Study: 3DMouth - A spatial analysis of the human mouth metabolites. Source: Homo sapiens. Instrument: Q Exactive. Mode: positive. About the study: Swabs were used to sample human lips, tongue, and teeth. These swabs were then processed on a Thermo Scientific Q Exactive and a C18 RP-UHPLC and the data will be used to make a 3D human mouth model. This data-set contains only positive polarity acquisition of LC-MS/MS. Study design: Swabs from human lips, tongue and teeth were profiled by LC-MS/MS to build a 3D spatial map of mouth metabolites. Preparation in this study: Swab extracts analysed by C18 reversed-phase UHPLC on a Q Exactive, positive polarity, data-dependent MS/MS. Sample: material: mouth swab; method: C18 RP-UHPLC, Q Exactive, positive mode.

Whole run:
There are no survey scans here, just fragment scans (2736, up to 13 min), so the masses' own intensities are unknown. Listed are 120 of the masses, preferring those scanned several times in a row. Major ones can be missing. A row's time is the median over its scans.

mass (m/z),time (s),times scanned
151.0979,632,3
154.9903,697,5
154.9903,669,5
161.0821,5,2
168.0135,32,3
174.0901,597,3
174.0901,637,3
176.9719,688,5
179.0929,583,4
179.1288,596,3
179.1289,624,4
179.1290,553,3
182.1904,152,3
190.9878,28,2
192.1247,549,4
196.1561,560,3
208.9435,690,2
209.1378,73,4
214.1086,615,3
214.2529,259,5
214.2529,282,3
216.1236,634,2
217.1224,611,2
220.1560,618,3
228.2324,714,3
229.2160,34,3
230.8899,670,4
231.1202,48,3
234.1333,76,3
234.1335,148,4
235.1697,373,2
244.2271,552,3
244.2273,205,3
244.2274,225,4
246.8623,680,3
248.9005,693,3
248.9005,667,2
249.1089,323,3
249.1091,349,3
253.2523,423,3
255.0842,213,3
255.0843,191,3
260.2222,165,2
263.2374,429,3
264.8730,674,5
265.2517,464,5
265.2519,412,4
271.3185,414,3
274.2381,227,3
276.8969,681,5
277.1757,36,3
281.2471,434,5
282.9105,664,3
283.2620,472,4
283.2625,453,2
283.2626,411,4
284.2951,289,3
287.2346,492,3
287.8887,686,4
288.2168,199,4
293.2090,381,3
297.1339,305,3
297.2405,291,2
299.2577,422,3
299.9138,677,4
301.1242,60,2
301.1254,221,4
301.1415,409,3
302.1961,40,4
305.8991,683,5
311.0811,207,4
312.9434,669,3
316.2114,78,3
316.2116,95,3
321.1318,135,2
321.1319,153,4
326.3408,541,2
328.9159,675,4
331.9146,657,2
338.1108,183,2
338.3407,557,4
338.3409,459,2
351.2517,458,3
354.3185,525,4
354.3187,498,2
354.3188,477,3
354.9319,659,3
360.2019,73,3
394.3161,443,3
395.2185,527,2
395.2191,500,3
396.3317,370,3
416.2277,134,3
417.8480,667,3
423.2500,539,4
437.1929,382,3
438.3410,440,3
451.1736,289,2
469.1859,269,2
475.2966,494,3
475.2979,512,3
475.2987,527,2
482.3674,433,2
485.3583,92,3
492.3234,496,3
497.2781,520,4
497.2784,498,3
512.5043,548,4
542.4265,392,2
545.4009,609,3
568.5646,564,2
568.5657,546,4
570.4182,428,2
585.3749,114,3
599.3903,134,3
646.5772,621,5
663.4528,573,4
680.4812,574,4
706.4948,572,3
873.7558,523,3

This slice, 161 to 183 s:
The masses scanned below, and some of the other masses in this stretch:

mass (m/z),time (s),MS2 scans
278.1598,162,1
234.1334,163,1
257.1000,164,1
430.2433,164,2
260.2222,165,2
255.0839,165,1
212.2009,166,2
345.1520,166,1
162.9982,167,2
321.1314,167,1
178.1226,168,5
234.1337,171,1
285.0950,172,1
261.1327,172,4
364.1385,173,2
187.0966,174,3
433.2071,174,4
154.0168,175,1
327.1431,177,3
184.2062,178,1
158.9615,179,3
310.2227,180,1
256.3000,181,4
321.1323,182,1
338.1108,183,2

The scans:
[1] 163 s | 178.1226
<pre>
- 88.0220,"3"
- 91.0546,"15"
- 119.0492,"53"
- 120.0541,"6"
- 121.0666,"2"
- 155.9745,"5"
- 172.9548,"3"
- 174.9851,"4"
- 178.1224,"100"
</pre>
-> Composition C11H16NO+; not identified further. A better scan would help confirm this.
Fragment ions:
178.1224 C11H16NO+ (precursor)
121.0666 C8H9O+
119.0492 C8H7O+
91.0546 C7H7+

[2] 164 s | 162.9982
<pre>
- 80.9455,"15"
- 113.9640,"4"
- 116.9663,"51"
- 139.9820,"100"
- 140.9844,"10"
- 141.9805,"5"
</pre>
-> Likely inorganic or metal-containing ion.

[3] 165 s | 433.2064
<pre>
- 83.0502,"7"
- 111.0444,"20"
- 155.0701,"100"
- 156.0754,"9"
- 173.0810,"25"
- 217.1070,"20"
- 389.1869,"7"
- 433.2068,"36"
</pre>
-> [M+H]+ of C20H32O10; best candidate, uncertain: 1,4,7,14,17,20-hexaoxacyclohexacosane-8,13,21,26-tetrone, O=C1CCCCC(=O)OCCOCCOC(=O)CCCCC(=O)OCCOCCO1. Class: Carboxylic acids and derivatives.
Ranked candidates for C20H32O10 [M+H]+:
1,4,7,14,17,20-hexaoxacyclohexacosane-8,13,21,26-tetrone, O=C1CCCCC(=O)OCCOCCOC(=O)CCCCC(=O)OCCOCCO1 0.66
something else 0.34
Fragment ions:
433.2068 C20H33O10+ (precursor)
217.1070 C10H17O5+
173.0810 C8H13O4+
155.0701 C8H11O3+
111.0444 C6H7O2+
83.0502 C5H7O+

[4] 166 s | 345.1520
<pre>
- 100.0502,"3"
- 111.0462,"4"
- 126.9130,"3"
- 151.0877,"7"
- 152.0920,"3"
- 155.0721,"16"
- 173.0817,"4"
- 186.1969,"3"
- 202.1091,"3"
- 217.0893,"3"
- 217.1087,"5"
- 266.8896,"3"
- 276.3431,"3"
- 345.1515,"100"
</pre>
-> Ion formula probably C14H26NaO8+. A better scan would help confirm this.

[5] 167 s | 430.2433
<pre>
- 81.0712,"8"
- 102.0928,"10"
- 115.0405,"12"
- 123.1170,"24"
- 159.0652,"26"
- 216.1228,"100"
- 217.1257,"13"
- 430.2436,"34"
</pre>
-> [M+H]+ of C21H35NO8, probably COC(=O)CCC(=O)OCCN1C(C)(C)CC(OC(=O)CCC(=O)OC)CC1(C)C. Class: Carboxylic acids and derivatives.
Ranked candidates for C21H35NO8 [M+H]+:
COC(=O)CCC(=O)OCCN1C(C)(C)CC(OC(=O)CCC(=O)OC)CC1(C)C 0.77
something else 0.23
Fragment ions:
430.2436 C21H36NO8+ (precursor)
216.1228 C10H18NO4+
159.0652 C7H11O4+ (piece *CCOC(=O)CCC(=O)OC)
123.1170 C9H15+
115.0405 C5H7O3+ (piece *C(=O)CCC(=O)OC)
102.0928 C5H12NO+
81.0712 C6H9+

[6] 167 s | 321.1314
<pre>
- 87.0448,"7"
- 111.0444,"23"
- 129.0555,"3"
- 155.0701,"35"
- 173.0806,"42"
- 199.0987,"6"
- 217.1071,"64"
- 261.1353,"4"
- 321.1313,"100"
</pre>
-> Fragments with one fitting formula: 87.0448 C4H7O2+. Ranked ion formulas (unconfirmed): C17H21O6+, score 0.22; C15H22NaO6+, score 0.15. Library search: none.

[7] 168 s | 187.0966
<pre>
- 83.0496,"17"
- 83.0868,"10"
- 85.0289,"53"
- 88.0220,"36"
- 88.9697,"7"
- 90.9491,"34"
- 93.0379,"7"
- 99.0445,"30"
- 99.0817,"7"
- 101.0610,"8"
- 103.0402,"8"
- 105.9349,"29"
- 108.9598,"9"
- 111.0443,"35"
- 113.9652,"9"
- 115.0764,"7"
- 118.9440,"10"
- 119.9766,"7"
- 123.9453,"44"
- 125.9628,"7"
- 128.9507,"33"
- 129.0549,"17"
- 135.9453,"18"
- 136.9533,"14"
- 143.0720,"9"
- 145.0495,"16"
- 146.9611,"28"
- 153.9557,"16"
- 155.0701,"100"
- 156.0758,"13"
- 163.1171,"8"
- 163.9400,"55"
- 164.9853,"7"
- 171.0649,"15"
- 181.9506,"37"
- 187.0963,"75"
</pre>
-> Ion formula probably C9H15O4+.

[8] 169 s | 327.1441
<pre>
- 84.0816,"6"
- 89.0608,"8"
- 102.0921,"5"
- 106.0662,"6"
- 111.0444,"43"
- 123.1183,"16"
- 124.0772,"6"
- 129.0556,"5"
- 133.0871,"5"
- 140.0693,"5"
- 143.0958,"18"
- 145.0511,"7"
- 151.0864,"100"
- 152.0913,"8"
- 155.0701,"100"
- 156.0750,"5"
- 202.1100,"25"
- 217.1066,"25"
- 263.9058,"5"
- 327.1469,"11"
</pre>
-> Ion formula probably C14H24NaO7+. Another ion of the same compound would help confirm this.
Fragment ions:
145.0511 C6H9O4+
133.0871 C6H13O3+
129.0556 C6H9O3+
123.1183 C9H15+
111.0444 C6H7O2+
89.0608 C4H9O2+

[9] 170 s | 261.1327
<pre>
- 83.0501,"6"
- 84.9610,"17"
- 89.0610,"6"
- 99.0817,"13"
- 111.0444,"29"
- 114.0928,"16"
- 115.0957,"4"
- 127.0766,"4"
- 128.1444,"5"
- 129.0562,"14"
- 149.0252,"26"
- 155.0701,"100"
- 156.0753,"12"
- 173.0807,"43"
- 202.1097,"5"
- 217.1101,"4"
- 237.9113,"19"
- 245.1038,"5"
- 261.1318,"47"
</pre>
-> Probably not a sample metabolite as such: magnesium adduct ion, MgC12H19N3O2+.

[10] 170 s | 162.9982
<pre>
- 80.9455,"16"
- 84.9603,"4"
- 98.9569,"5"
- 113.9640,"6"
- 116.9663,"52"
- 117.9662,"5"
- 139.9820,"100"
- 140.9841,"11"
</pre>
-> Likely inorganic or metal-containing ion.

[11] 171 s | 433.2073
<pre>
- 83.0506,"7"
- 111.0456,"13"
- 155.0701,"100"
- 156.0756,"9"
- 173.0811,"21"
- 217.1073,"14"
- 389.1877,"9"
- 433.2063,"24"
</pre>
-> [M+H]+ of C20H32O10; best candidate, uncertain: 1,4,7,14,17,20-hexaoxacyclohexacosane-8,13,21,26-tetrone, O=C1CCCCC(=O)OCCOCCOC(=O)CCCCC(=O)OCCOCCO1. Class: Carboxylic acids and derivatives.
Ranked candidates for C20H32O10 [M+H]+:
1,4,7,14,17,20-hexaoxacyclohexacosane-8,13,21,26-tetrone, O=C1CCCCC(=O)OCCOCCOC(=O)CCCCC(=O)OCCOCCO1 0.66
something else 0.34
Fragment ions:
433.2063 C20H33O10+ (precursor)
217.1073 C10H17O5+
173.0811 C8H13O4+
155.0701 C8H11O3+
111.0456 C6H7O2+
83.0506 C5H7O+

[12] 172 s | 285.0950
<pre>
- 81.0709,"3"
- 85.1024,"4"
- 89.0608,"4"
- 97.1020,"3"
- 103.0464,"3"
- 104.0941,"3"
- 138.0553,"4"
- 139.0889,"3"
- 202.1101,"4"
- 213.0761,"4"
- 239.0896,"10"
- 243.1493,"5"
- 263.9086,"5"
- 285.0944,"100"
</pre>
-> Ion formula probably C11H18NaO7+. Another ion of the same compound would help confirm this.
Fragment ions:
285.0944 C11H18NaO7+ (precursor)
239.0896 C10H16NaO5+
97.1020 C7H13+
89.0608 C4H9O2+
85.1024 C6H13+
81.0709 C6H9+

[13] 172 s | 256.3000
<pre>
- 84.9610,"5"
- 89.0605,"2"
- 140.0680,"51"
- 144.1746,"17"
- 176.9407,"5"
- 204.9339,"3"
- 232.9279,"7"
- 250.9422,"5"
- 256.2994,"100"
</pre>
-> Ion formula probably C17H38N+. The call may need more than this one scan.

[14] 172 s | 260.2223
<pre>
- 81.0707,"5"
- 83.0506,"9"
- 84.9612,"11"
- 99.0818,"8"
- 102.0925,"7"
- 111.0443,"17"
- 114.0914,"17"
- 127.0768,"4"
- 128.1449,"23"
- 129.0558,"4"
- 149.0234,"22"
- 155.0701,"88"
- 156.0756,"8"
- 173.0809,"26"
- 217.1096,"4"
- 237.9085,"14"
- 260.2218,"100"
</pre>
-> Fragments with one fitting formula: 128.1449 C8H18N+. Formula: undetermined. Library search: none.

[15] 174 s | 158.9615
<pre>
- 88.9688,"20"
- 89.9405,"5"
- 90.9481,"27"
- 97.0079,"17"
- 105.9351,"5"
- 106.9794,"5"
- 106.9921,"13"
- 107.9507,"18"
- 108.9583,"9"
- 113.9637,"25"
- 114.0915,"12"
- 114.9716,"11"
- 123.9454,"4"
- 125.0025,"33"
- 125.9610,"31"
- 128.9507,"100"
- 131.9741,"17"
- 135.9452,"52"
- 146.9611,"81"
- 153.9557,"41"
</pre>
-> Likely salt cluster ion.

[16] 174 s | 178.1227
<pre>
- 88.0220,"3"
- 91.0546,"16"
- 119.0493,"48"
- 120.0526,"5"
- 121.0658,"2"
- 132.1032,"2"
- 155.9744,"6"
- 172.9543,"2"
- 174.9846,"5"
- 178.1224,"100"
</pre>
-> Composition C11H16NO+; not identified further. A better scan would help confirm this.
Fragment ions:
178.1224 C11H16NO+ (precursor)
121.0658 C8H9O+
119.0493 C8H7O+
91.0546 C7H7+

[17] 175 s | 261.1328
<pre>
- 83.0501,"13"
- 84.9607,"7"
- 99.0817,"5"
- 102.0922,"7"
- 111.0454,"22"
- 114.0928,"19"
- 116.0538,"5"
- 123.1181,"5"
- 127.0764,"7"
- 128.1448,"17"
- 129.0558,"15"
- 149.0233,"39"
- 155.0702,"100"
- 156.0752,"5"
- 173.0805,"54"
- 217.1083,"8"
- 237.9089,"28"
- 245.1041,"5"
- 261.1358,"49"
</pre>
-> Probably not a sample metabolite as such: magnesium adduct ion, MgC12H19N3O2+.

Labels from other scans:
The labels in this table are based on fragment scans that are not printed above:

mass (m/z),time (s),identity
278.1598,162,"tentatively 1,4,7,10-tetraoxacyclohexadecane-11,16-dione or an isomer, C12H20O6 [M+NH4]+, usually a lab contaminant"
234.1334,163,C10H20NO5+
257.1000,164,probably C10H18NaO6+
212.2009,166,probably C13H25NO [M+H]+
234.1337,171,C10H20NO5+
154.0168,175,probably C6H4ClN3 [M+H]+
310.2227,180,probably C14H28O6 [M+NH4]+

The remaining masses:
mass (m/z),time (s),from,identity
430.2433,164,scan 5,"likely COC(=O)CCC(=O)OCCN1C(C)(C)CC(OC(=O)CCC(=O)OC)CC1(C)C, C21H35NO8 [M+H]+, usually a lab contaminant"
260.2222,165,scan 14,unknown
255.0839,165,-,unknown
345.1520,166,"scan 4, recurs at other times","tentatively C14H26NaO8+ (perhaps background, or a peak's tail)"
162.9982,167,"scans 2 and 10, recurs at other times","probably an inorganic or metal-containing ion (perhaps background, or a peak's tail)"
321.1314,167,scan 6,unknown
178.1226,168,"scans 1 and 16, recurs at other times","probably C11H16NO+ (perhaps background, or a peak's tail)"
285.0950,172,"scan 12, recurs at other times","tentatively C11H18NaO7+ (perhaps background, or a peak's tail)"
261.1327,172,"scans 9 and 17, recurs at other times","probably a magnesium adduct ion (perhaps background, or a peak's tail)"
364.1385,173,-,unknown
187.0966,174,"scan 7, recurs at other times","tentatively C9H15O4+ (perhaps background, or a peak's tail)"
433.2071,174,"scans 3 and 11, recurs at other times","tentatively 1,4,7,14,17,20-hexaoxacyclohexacosane-8,13,21,26-tetrone, C20H32O10 [M+H]+, usually a lab contaminant (perhaps background, or a peak's tail)"
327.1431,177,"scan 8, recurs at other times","tentatively C14H24NaO7+ (perhaps background, or a peak's tail)"
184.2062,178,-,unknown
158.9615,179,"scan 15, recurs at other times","probably a salt cluster ion (perhaps background, or a peak's tail)"
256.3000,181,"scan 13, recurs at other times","tentatively C17H38N+ (perhaps background, or a peak's tail)"
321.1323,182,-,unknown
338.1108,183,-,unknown